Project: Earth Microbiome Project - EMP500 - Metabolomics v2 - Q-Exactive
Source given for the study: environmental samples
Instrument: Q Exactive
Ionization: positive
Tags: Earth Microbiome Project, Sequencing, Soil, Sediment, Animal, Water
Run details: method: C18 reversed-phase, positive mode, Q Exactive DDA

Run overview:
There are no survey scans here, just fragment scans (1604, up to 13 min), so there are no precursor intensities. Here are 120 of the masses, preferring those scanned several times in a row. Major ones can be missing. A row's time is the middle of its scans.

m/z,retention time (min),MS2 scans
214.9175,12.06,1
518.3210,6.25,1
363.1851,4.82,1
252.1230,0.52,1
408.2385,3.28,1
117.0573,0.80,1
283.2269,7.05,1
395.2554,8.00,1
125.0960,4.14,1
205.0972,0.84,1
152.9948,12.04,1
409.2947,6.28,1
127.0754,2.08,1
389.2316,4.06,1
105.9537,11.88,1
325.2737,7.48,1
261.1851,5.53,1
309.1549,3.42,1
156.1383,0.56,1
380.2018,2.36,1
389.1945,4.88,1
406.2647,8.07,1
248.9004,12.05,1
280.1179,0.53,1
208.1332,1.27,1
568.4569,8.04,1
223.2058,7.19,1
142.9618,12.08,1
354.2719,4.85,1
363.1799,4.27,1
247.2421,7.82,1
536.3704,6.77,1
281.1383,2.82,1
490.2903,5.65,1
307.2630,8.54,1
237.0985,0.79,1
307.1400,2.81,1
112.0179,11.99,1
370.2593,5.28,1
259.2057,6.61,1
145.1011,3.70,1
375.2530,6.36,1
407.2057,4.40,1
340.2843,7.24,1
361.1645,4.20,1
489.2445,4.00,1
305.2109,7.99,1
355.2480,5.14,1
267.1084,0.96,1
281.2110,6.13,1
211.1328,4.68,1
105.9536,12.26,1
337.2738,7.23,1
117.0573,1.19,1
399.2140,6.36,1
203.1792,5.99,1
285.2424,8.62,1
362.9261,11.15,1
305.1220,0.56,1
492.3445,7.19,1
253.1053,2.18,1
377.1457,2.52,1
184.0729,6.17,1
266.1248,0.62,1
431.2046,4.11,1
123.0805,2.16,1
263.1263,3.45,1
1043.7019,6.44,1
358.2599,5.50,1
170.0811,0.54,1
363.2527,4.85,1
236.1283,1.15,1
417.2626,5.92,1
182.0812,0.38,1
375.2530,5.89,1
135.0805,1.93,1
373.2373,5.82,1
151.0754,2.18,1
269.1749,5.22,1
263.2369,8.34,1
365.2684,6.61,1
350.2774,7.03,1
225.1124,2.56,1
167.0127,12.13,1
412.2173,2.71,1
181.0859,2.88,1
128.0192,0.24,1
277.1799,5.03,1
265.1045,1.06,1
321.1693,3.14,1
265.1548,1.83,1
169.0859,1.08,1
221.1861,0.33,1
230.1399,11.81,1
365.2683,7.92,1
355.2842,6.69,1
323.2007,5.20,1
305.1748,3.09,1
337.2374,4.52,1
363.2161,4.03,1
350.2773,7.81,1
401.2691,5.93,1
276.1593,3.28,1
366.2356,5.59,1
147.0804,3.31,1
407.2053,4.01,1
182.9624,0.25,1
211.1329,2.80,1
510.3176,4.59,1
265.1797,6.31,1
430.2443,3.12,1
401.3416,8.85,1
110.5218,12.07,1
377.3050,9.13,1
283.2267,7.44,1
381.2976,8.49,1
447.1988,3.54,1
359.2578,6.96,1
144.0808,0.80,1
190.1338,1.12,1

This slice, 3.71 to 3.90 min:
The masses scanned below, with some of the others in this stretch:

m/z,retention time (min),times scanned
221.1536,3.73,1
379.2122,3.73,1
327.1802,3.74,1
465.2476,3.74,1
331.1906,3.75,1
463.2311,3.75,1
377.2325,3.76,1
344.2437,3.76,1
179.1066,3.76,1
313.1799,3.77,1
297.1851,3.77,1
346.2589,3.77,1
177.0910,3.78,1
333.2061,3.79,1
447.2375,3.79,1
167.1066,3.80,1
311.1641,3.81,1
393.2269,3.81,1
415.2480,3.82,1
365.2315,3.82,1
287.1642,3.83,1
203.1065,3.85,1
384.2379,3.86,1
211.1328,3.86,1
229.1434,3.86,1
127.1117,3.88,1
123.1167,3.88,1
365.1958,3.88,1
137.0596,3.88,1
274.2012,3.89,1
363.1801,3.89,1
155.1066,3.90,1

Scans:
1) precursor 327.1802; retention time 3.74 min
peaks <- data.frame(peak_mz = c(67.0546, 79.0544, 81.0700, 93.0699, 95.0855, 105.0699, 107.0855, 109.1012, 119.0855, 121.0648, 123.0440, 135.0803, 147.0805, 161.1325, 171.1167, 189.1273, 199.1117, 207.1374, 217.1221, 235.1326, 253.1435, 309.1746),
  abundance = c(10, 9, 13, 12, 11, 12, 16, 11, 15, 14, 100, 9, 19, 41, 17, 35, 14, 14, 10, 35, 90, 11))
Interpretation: Ion C17H27O6+, likely [M+H]+ of C17H26O6; structure open. Estimated probability 0.88.
Fragment ions: 67.0546 C5H7+; 79.0544 C6H7+; 81.0700 C6H9+; 93.0699 C7H9+; 95.0855 C7H11+; 105.0699 C8H9+; 107.0855 C8H11+; 109.1012 C8H13+; 119.0855 C9H11+; 121.0648 C8H9O+; 123.0440 C7H7O2+; 147.0805 C10H11O+ (C7H16O5 lost); 161.1325 C12H17+ (C5H10O6 lost); 171.1167 C13H15+; 189.1273 C13H17O+ (C4H10O5 lost); 199.1117 C14H15O+; 207.1374 C13H19O2+ (C4H8O4 lost); 217.1221 C14H17O2+; 235.1326 C14H19O3+ (C3H8O3 lost); 253.1435 C14H21O4+ (C3H6O2 lost)

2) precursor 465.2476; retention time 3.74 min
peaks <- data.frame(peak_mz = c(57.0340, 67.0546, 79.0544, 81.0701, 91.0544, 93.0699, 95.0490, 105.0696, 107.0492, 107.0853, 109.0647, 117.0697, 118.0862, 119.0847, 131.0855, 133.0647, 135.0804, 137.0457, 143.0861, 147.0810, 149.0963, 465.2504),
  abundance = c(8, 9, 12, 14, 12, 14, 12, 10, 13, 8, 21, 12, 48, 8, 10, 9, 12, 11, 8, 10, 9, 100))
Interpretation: Tentative composition C25H37O8+. Estimated probability 0.53.
Fragment ions: 57.0340 C3H5O+; 67.0546 C5H7+; 79.0544 C6H7+; 81.0701 C6H9+; 91.0544 C7H7+; 93.0699 C7H9+; 95.0490 C6H7O+; 105.0696 C8H9+; 107.0492 C7H7O+; 107.0853 C8H11+; 109.0647 C7H9O+; 117.0697 C9H9+; 119.0847 C9H11+; 133.0647 C9H9O+; 143.0861 C11H11+; 147.0810 C10H11O+; 149.0963 C10H13O+; 465.2504 C25H37O8+ (precursor)

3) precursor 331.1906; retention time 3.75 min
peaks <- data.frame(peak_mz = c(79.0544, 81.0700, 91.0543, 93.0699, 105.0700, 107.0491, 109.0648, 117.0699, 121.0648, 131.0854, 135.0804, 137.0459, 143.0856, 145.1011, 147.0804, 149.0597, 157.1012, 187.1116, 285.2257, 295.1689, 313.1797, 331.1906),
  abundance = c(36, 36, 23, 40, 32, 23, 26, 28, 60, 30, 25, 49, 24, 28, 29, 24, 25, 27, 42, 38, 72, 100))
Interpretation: Composition C20H27O4+; not identified further. Estimated probability 1.00.
Fragment ions: 79.0544 C6H7+; 81.0700 C6H9+; 91.0543 C7H7+; 93.0699 C7H9+; 105.0700 C8H9+; 107.0491 C7H7O+; 109.0648 C7H9O+; 117.0699 C9H9+; 121.0648 C8H9O+; 143.0856 C11H11+ (C9H16O4 lost); 147.0804 C10H11O+ (C10H16O3 lost); 149.0597 C9H9O2+ (C11H18O2 lost); 157.1012 C12H13+ (C8H14O4 lost); 187.1116 C13H15O+ (C7H12O3 lost); 295.1689 C20H23O2+ (2 H2O lost); 313.1797 C20H25O3+ (H2O lost); 331.1906 C20H27O4+ (precursor)

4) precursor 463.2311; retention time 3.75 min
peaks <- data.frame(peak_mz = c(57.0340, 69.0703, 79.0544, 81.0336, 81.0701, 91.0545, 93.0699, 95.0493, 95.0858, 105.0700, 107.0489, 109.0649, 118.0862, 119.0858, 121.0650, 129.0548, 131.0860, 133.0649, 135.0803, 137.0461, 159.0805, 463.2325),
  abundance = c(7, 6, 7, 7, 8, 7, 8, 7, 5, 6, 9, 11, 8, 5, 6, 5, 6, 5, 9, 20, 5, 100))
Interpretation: Tentative composition C25H35O8+. A better scan would help confirm this. Estimated probability 0.51.
Fragment ions: 57.0340 C3H5O+; 69.0703 C5H9+; 79.0544 C6H7+; 81.0336 C5H5O+; 81.0701 C6H9+; 91.0545 C7H7+; 93.0699 C7H9+; 95.0493 C6H7O+; 95.0858 C7H11+; 105.0700 C8H9+; 107.0489 C7H7O+; 109.0649 C7H9O+; 119.0858 C9H11+; 121.0650 C8H9O+; 129.0548 C6H9O3+; 133.0649 C9H9O+; 159.0805 C11H11O+; 463.2325 C25H35O8+ (precursor)

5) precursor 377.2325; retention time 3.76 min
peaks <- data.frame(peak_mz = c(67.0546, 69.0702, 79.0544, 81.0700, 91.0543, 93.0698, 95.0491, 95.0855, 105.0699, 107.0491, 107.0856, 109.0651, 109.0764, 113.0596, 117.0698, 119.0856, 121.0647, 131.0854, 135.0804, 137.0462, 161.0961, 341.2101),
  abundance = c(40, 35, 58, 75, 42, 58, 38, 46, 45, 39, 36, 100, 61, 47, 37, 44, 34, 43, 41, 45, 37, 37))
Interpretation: Composition C22H33O5+; not identified further. Estimated probability 0.92.
Fragment ions: 67.0546 C5H7+; 69.0702 C5H9+; 79.0544 C6H7+; 81.0700 C6H9+; 91.0543 C7H7+; 93.0698 C7H9+; 95.0491 C6H7O+; 95.0855 C7H11+; 105.0699 C8H9+; 107.0491 C7H7O+; 107.0856 C8H11+; 109.0651 C7H9O+; 113.0596 C6H9O2+; 117.0698 C9H9+; 119.0856 C9H11+; 121.0647 C8H9O+; 161.0961 C11H13O+; 341.2101 C22H29O3+ (2 H2O lost)

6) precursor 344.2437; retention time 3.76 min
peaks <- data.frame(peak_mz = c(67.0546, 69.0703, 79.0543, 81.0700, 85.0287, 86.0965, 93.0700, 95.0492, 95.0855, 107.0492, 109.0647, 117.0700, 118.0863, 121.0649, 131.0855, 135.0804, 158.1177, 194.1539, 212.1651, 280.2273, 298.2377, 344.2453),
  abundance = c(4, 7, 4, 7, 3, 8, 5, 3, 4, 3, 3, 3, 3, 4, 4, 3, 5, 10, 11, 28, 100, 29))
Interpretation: Ion C18H34NO5+, likely [M+H]+ of C18H33NO5; structure open. Estimated probability 0.89.
Fragment ions: 67.0546 C5H7+; 69.0703 C5H9+; 81.0700 C6H9+; 86.0965 C5H12N+; 93.0700 C7H9+; 95.0855 C7H11+; 158.1177 C8H16NO2+ (C10H18O3 lost); 194.1539 C12H20NO+ (C6H14O4 lost); 212.1651 C12H22NO2+ (C6H12O3 lost); 280.2273 C17H30NO2+ (CH2O2 + H2O lost); 298.2377 C17H32NO3+ (CH2O2 lost); 344.2453 C18H34NO5+ (precursor)
Candidates for C18H33NO5 [M+H]+, with the chance of each: CC(C)CC(NC(=O)CCCCCCCCCCC(=O)O)C(=O)O (in silico): 0.08; CCC(C)C(NC(=O)CCCCCCCCCCC(=O)O)C(=O)O (in silico): 0.07; CC(C)C(NC(=O)CCCCCCCCCCCC(=O)O)C(=O)O (in silico): 0.04; something else: 0.81

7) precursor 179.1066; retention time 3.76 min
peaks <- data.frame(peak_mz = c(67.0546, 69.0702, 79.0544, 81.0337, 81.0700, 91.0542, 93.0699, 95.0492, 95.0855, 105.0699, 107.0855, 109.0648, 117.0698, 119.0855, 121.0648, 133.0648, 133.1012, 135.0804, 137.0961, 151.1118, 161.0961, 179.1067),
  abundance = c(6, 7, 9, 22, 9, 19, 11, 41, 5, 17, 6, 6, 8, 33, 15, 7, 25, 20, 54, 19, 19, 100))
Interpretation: Composition C11H15O2+; not identified further. Estimated probability 1.00.
Fragment ions: 67.0546 C5H7+ (C6H8O2 lost); 69.0702 C5H9+ (C6H6O2 lost); 79.0544 C6H7+ (C5H8O2 lost); 81.0337 C5H5O+ (C6H10O lost); 81.0700 C6H9+ (C5H6O2 lost); 91.0542 C7H7+ (C4H8O2 lost); 93.0699 C7H9+ (C4H6O2 lost); 95.0492 C6H7O+ (C5H8O lost); 95.0855 C7H11+ (C4H4O2 lost); 105.0699 C8H9+ (C3H6O2 lost); 107.0855 C8H11+ (C3H4O2 lost); 109.0648 C7H9O+ (C4H6O lost); 117.0698 C9H9+ (C2H6O2 lost); 119.0855 C9H11+ (C2H4O2 lost); 121.0648 C8H9O+ (C3H6O lost); 133.0648 C9H9O+ (C2H6O lost); 137.0961 C9H13O+ (C2H2O lost); 151.1118 C10H15O+ (CO lost); 161.0961 C11H13O+ (H2O lost); 179.1067 C11H15O2+ (precursor)

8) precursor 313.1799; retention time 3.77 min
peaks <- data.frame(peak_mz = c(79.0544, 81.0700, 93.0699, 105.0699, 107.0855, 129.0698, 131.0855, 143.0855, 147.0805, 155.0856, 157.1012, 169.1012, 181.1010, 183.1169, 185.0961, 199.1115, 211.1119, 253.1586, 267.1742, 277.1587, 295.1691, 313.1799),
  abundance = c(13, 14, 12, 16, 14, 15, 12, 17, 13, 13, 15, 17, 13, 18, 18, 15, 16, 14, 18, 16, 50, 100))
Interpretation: Composition C20H25O3+; not identified further. Estimated probability 1.00.
Fragment ions: 79.0544 C6H7+; 81.0700 C6H9+; 93.0699 C7H9+; 105.0699 C8H9+; 107.0855 C8H11+; 129.0698 C10H9+ (C10H16O3 lost); 143.0855 C11H11+ (C9H14O3 lost); 147.0805 C10H11O+ (C10H14O2 lost); 155.0856 C12H11+ (C8H14O3 lost); 157.1012 C12H13+ (C8H12O3 lost); 169.1012 C13H13+ (C7H12O3 lost); 181.1010 C14H13+ (C6H12O3 lost); 183.1169 C14H15+ (C6H10O3 lost); 185.0961 C13H13O+ (C7H12O2 lost); 199.1115 C14H15O+ (C6H10O2 lost); 211.1119 C15H15O+ (C5H10O2 lost); 253.1586 C18H21O+ (C2H4O2 lost); 267.1742 C19H23O+ (CH2O2 lost); 277.1587 C20H21O+ (2 H2O lost); 295.1691 C20H23O2+ (H2O lost); 313.1799 C20H25O3+ (precursor)

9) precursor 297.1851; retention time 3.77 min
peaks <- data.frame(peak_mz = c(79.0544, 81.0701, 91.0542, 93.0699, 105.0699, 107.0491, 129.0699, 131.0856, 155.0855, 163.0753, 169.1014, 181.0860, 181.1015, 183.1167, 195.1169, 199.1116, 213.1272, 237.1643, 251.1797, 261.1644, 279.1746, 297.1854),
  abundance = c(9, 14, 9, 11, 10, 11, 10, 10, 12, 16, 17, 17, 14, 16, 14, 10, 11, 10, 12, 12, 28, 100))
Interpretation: Composition C20H25O2+; not identified further. Estimated probability 1.00.
Fragment ions: 79.0544 C6H7+; 81.0701 C6H9+; 91.0542 C7H7+; 93.0699 C7H9+; 105.0699 C8H9+ (C12H16O2 lost); 107.0491 C7H7O+ (C13H18O lost); 129.0699 C10H9+ (C10H16O2 lost); 155.0855 C12H11+ (C8H14O2 lost); 163.0753 C10H11O2+ (C10H14 lost); 169.1014 C13H13+ (C7H12O2 lost); 181.1015 C14H13+ (C6H12O2 lost); 183.1167 C14H15+ (C6H10O2 lost); 195.1169 C15H15+ (C5H10O2 lost); 199.1116 C14H15O+ (C6H10O lost); 213.1272 C15H17O+ (C5H8O lost); 237.1643 C18H21+ (C2H4O2 lost); 251.1797 C19H23+ (CH2O2 lost); 261.1644 C20H21+ (2 H2O lost); 279.1746 C20H23O+ (H2O lost); 297.1854 C20H25O2+ (precursor)

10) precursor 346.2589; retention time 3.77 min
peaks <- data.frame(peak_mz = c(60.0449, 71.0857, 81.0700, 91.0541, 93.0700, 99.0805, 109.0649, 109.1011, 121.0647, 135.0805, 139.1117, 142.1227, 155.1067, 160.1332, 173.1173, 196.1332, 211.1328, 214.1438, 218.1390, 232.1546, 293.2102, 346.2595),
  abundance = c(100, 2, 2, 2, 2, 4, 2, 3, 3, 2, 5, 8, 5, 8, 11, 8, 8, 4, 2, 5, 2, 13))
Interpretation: Tentative composition C18H36NO5+. A better scan would help confirm this. Estimated probability 0.81.
Fragment ions: 60.0449 C2H6NO+; 99.0805 C6H11O+; 139.1117 C9H15O+; 142.1227 C8H16NO+; 155.1067 C9H15O2+ (C9H21NO3 lost); 160.1332 C8H18NO2+ (C10H18O3 lost); 173.1173 C9H17O3+ (C9H19NO2 lost); 214.1438 C11H20NO3+ (C7H16O2 lost); 232.1546 C11H22NO4+ (C7H14O lost); 346.2595 C18H36NO5+ (precursor)

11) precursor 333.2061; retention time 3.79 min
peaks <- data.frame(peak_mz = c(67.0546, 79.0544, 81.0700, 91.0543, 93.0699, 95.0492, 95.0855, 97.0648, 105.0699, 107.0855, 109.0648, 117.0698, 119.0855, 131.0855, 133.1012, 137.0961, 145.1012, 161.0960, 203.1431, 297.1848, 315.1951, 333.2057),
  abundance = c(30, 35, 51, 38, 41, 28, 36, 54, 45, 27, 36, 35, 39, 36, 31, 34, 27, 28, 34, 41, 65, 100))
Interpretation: Composition C20H29O4+; not identified further. Estimated probability 1.00.
Fragment ions: 67.0546 C5H7+; 79.0544 C6H7+; 81.0700 C6H9+; 91.0543 C7H7+; 93.0699 C7H9+; 95.0492 C6H7O+; 95.0855 C7H11+; 97.0648 C6H9O+; 105.0699 C8H9+; 107.0855 C8H11+; 109.0648 C7H9O+; 117.0698 C9H9+; 119.0855 C9H11+; 137.0961 C9H13O+ (C11H16O3 lost); 161.0960 C11H13O+ (C9H16O3 lost); 203.1431 C14H19O+ (C6H10O3 lost); 297.1848 C20H25O2+ (2 H2O lost); 315.1951 C20H27O3+ (H2O lost); 333.2057 C20H29O4+ (precursor)

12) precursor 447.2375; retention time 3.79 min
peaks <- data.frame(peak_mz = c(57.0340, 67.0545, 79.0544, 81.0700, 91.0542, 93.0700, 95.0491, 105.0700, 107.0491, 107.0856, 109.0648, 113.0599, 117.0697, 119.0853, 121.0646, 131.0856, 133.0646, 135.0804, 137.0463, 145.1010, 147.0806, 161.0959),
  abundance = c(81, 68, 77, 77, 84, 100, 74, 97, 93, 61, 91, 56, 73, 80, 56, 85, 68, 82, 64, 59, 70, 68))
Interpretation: Composition C25H35O7+; not identified further. Estimated probability 0.98.
Fragment ions: 57.0340 C3H5O+; 67.0545 C5H7+; 79.0544 C6H7+; 81.0700 C6H9+; 91.0542 C7H7+; 93.0700 C7H9+; 95.0491 C6H7O+; 105.0700 C8H9+; 107.0491 C7H7O+; 107.0856 C8H11+; 109.0648 C7H9O+; 113.0599 C6H9O2+; 117.0697 C9H9+; 119.0853 C9H11+; 121.0646 C8H9O+; 133.0646 C9H9O+; 147.0806 C10H11O+; 161.0959 C11H13O+
Candidates for C25H34O7 [M+H]+, with the chance of each: CCC(=O)C=CC=CC(OC(C)=O)C(C=CC=CCC=CCCCC(=O)OC)OC(C)=O: 0.06; Atranone B, COC1=C(C(C)C)C2CC=C(C)C3OC(C)(O)C4C(=O)OC(=C(C)CCC2(C)OC1=O)C34: 0.04; something else: 0.90

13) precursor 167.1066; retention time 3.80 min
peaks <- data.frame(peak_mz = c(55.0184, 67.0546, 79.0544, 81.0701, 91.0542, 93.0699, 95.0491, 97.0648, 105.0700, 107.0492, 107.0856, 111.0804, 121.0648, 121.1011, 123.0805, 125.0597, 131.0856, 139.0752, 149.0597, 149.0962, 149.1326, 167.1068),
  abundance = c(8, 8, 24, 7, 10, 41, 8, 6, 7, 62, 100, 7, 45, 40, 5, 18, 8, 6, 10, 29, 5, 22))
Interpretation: Ion C10H15O2+, likely [M+H]+ of C10H14O2; structure open. Estimated probability 0.77.
Fragment ions: 55.0184 C3H3O+ (C7H12O lost); 67.0546 C5H7+ (C5H8O2 lost); 79.0544 C6H7+ (C4H8O2 lost); 81.0701 C6H9+ (C4H6O2 lost); 91.0542 C7H7+ (C3H8O2 lost); 93.0699 C7H9+ (C3H6O2 lost); 95.0491 C6H7O+ (C4H8O lost); 97.0648 C6H9O+ (C4H6O lost); 105.0700 C8H9+ (C2H6O2 lost); 107.0492 C7H7O+ (C3H8O lost); 107.0856 C8H11+ (C2H4O2 lost); 111.0804 C7H11O+ (C3H4O lost); 121.0648 C8H9O+ (C2H6O lost); 123.0805 C8H11O+ (C2H4O lost); 125.0597 C7H9O2+ (C3H6 lost); 139.0752 C8H11O2+ (C2H4 lost); 149.0962 C10H13O+ (H2O lost); 167.1068 C10H15O2+ (precursor)

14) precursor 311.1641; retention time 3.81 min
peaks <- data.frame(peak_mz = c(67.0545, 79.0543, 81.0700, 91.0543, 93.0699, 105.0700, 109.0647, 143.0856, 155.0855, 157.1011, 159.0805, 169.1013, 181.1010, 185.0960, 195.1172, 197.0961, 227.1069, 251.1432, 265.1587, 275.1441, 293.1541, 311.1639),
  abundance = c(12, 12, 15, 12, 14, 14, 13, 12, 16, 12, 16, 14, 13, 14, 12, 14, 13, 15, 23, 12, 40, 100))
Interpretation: Composition C20H23O3+; not identified further. Estimated probability 1.00.
Fragment ions: 67.0545 C5H7+; 79.0543 C6H7+; 81.0700 C6H9+; 91.0543 C7H7+; 93.0699 C7H9+; 105.0700 C8H9+; 109.0647 C7H9O+; 143.0856 C11H11+ (C9H12O3 lost); 155.0855 C12H11+ (C8H12O3 lost); 157.1011 C12H13+ (C8H10O3 lost); 159.0805 C11H11O+ (C9H12O2 lost); 169.1013 C13H13+ (C7H10O3 lost); 181.1010 C14H13+ (C6H10O3 lost); 185.0960 C13H13O+ (C7H10O2 lost); 195.1172 C15H15+ (C5H8O3 lost); 197.0961 C14H13O+ (C6H10O2 lost); 227.1069 C15H15O2+ (C5H8O lost); 251.1432 C18H19O+ (C2H4O2 lost); 265.1587 C19H21O+ (CH2O2 lost); 293.1541 C20H21O2+ (H2O lost); 311.1639 C20H23O3+ (precursor)

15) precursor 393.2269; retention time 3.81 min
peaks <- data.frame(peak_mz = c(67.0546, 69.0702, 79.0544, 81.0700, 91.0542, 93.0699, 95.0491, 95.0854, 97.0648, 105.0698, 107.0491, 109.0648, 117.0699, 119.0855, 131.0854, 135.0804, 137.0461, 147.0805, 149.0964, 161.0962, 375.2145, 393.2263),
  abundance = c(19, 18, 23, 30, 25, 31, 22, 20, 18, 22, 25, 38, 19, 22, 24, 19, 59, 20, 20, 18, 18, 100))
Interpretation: Composition C22H33O6+; not identified further. This ion alone may not settle the call. Estimated probability 0.97.
Fragment ions: 67.0546 C5H7+; 69.0702 C5H9+; 79.0544 C6H7+; 81.0700 C6H9+; 91.0542 C7H7+; 93.0699 C7H9+; 95.0491 C6H7O+; 95.0854 C7H11+; 97.0648 C6H9O+; 105.0698 C8H9+; 107.0491 C7H7O+; 109.0648 C7H9O+; 117.0699 C9H9+; 119.0855 C9H11+; 147.0805 C10H11O+; 149.0964 C10H13O+; 161.0962 C11H13O+; 393.2263 C22H33O6+ (precursor)

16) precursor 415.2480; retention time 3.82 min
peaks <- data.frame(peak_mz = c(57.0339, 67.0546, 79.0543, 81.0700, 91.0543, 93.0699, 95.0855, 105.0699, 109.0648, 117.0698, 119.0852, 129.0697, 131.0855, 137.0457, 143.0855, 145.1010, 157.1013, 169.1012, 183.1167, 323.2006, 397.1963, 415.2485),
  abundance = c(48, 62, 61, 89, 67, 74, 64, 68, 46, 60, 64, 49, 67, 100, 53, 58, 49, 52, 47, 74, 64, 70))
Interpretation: Tentative composition C25H35O5+. Estimated probability 0.59.
Fragment ions: 57.0339 C3H5O+; 67.0546 C5H7+; 79.0543 C6H7+; 81.0700 C6H9+; 91.0543 C7H7+; 93.0699 C7H9+; 95.0855 C7H11+; 105.0699 C8H9+; 109.0648 C7H9O+; 117.0698 C9H9+; 119.0852 C9H11+; 129.0697 C10H9+; 143.0855 C11H11+; 157.1013 C12H13+; 169.1012 C13H13+; 183.1167 C14H15+; 323.2006 C22H27O2+ (C3H8O3 lost); 415.2485 C25H35O5+ (precursor)

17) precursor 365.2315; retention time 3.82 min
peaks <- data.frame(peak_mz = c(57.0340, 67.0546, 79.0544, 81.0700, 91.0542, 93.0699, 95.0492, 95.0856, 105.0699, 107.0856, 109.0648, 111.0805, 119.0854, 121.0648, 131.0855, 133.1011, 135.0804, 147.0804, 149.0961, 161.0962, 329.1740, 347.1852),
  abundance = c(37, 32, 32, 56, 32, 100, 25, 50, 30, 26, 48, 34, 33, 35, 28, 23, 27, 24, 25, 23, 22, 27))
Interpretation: Tentative composition C21H33O5+. A better scan would help confirm this. Estimated probability 0.73.
Fragment ions: 57.0340 C3H5O+; 67.0546 C5H7+; 79.0544 C6H7+; 81.0700 C6H9+; 91.0542 C7H7+; 93.0699 C7H9+; 95.0492 C6H7O+; 95.0856 C7H11+; 105.0699 C8H9+; 107.0856 C8H11+; 109.0648 C7H9O+; 111.0805 C7H11O+; 119.0854 C9H11+; 121.0648 C8H9O+; 147.0804 C10H11O+; 149.0961 C10H13O+; 161.0962 C11H13O+

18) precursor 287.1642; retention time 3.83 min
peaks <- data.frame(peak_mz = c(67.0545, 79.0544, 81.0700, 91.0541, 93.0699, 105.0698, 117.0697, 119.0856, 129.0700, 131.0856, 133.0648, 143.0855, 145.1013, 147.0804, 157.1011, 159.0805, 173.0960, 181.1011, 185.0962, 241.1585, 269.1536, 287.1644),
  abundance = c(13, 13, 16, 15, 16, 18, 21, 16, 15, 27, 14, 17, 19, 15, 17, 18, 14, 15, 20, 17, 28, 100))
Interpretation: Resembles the [M+H-H2O]+ spectrum of prostaglandin J2 (CCCCCC(O)C=CC1=C(C=CCCCCC(=O)O)CCC1=O, m/z 317.2111); the precursor differs by -C2H6. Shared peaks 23, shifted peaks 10. That gives C18H23O3+. The formula is firmer than the structure.
Fragment ions: 67.0545 C5H7+; 79.0544 C6H7+; 81.0700 C6H9+; 91.0541 C7H7+ (C11H16O3 lost); 93.0699 C7H9+ (C11H14O3 lost); 105.0698 C8H9+ (C10H14O3 lost); 117.0697 C9H9+ (C9H14O3 lost); 119.0856 C9H11+ (C9H12O3 lost); 129.0700 C10H9+ (C8H14O3 lost); 133.0648 C9H9O+ (C9H14O2 lost); 143.0855 C11H11+ (C7H12O3 lost); 147.0804 C10H11O+ (C8H12O2 lost); 157.1011 C12H13+ (C6H10O3 lost); 159.0805 C11H11O+ (C7H12O2 lost); 173.0960 C12H13O+ (C6H10O2 lost); 185.0962 C13H13O+ (C5H10O2 lost); 241.1585 C17H21O+ (CH2O2 lost); 269.1536 C18H21O2+ (H2O lost); 287.1644 C18H23O3+ (precursor)

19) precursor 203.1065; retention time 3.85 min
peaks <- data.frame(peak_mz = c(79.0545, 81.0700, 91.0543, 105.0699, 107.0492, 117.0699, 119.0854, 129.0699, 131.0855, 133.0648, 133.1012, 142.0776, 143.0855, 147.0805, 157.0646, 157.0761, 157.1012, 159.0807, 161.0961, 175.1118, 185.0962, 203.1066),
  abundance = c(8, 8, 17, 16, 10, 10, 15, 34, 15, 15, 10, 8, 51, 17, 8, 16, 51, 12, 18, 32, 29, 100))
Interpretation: Composition C13H15O2+; not identified further. Estimated probability 1.00.
Fragment ions: 79.0545 C6H7+ (C7H8O2 lost); 81.0700 C6H9+ (C7H6O2 lost); 91.0543 C7H7+ (C6H8O2 lost); 105.0699 C8H9+ (C5H6O2 lost); 107.0492 C7H7O+ (C6H8O lost); 117.0699 C9H9+ (C4H6O2 lost); 119.0854 C9H11+ (C4H4O2 lost); 129.0699 C10H9+ (C3H6O2 lost); 133.0648 C9H9O+ (C4H6O lost); 142.0776 C11H10+•; 143.0855 C11H11+ (C2H4O2 lost); 147.0805 C10H11O+ (C3H4O lost); 157.0646 C11H9O+ (C2H6O lost); 157.1012 C12H13+ (CH2O2 lost); 159.0807 C11H11O+ (C2H4O lost); 161.0961 C11H13O+ (C2H2O lost); 175.1118 C12H15O+ (CO lost); 185.0962 C13H13O+ (H2O lost); 203.1066 C13H15O2+ (precursor)

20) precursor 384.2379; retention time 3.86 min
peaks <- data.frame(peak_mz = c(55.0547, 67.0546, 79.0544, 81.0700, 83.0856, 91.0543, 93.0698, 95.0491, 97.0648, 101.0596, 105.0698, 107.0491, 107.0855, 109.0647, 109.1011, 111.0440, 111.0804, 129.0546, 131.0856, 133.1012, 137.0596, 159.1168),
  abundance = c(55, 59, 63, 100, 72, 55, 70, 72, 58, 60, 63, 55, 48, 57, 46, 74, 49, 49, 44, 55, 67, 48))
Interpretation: Composition C20H34NO6+; not identified further. Estimated probability 1.00.
Fragment ions: 55.0547 C4H7+; 67.0546 C5H7+; 79.0544 C6H7+; 81.0700 C6H9+; 83.0856 C6H11+; 91.0543 C7H7+; 93.0698 C7H9+; 95.0491 C6H7O+; 97.0648 C6H9O+; 101.0596 C5H9O2+; 105.0698 C8H9+; 107.0491 C7H7O+; 107.0855 C8H11+; 109.0647 C7H9O+; 109.1011 C8H13+; 111.0440 C6H7O2+; 111.0804 C7H11O+; 129.0546 C6H9O3+; 137.0596 C8H9O2+; 159.1168 C12H15+

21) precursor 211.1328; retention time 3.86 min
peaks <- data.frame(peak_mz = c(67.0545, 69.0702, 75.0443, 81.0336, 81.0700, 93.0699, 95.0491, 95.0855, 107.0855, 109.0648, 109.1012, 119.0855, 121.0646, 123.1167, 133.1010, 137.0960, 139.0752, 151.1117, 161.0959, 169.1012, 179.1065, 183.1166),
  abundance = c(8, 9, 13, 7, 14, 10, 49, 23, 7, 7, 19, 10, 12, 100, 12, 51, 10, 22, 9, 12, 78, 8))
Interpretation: Composition C12H19O3+; not identified further. Estimated probability 1.00.
Fragment ions: 67.0545 C5H7+ (C7H12O3 lost); 69.0702 C5H9+ (C7H10O3 lost); 75.0443 C3H7O2+ (C9H12O lost); 81.0336 C5H5O+ (C7H14O2 lost); 81.0700 C6H9+ (C6H10O3 lost); 93.0699 C7H9+ (C5H10O3 lost); 95.0491 C6H7O+ (C6H12O2 lost); 95.0855 C7H11+ (C5H8O3 lost); 107.0855 C8H11+ (C4H8O3 lost); 109.0648 C7H9O+ (C5H10O2 lost); 109.1012 C8H13+ (C4H6O3 lost); 119.0855 C9H11+ (C3H8O3 lost); 121.0646 C8H9O+ (C4H10O2 lost); 123.1167 C9H15+ (C3H4O3 lost); 137.0960 C9H13O+ (C3H6O2 lost); 139.0752 C8H11O2+ (C4H8O lost); 151.1117 C10H15O+ (C2H4O2 lost); 161.0959 C11H13O+; 179.1065 C11H15O2+ (CH4O lost)

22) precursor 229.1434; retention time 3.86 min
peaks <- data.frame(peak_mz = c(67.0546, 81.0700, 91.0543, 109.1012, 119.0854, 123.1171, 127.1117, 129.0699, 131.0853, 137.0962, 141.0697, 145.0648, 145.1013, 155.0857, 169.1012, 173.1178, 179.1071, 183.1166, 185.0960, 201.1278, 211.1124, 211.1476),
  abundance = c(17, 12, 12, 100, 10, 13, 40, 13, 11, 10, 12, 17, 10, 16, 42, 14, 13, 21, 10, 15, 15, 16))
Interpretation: Ion C12H21O4+, likely [M+H]+ of C12H20O4; structure open. Estimated probability 0.82.
Fragment ions: 67.0546 C5H7+ (C7H14O4 lost); 81.0700 C6H9+ (C6H12O4 lost); 91.0543 C7H7+; 109.1012 C8H13+ (C4H8O4 lost); 119.0854 C9H11+; 123.1171 C9H15+ (C3H6O4 lost); 127.1117 C8H15O+ (C4H6O3 lost); 129.0699 C10H9+; 137.0962 C9H13O+ (C3H8O3 lost); 141.0697 C11H9+; 145.0648 C10H9O+; 173.1178 C9H17O3+ (C3H4O lost); 179.1071 C11H15O2+

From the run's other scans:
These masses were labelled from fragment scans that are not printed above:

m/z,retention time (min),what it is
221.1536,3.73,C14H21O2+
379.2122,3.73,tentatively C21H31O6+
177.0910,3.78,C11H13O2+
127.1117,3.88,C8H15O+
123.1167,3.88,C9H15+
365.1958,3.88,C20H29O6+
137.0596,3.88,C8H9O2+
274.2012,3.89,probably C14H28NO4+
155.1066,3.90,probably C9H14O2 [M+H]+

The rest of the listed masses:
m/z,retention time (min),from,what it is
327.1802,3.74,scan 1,probably C17H26O6 [M+H]+
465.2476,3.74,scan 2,tentatively C25H37O8+
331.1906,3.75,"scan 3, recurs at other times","C20H27O4+ (perhaps background, or a peak's tail)"
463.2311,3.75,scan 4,tentatively C25H35O8+
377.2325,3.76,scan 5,C22H33O5+
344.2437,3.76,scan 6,probably C18H33NO5 [M+H]+
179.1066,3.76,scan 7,C11H15O2+
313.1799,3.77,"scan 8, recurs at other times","C20H25O3+ (perhaps background, or a peak's tail)"
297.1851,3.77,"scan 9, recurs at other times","C20H25O2+ (perhaps background, or a peak's tail)"
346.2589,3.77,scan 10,tentatively C18H36NO5+
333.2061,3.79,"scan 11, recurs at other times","C20H29O4+ (perhaps background, or a peak's tail)"
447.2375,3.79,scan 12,C25H35O7+
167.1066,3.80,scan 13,probably C10H14O2 [M+H]+
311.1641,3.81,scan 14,C20H23O3+
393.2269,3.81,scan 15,probably C22H33O6+
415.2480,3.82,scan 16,tentatively C25H35O5+
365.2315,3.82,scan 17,tentatively C21H33O5+
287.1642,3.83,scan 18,C18H23O3+
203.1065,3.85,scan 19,C13H15O2+
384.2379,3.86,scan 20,C20H34NO6+
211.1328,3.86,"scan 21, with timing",probably [M+H-H2O]+ of the molecule that gives 229.1434 (C12H20O4)
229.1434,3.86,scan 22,probably C12H20O4 [M+H]+
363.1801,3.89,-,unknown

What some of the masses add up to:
- At 3.86 min, 2 masses probably come from one molecule, C12H20O4: 229.1434 [M+H]+ and 211.1328 [M+H-H2O]+.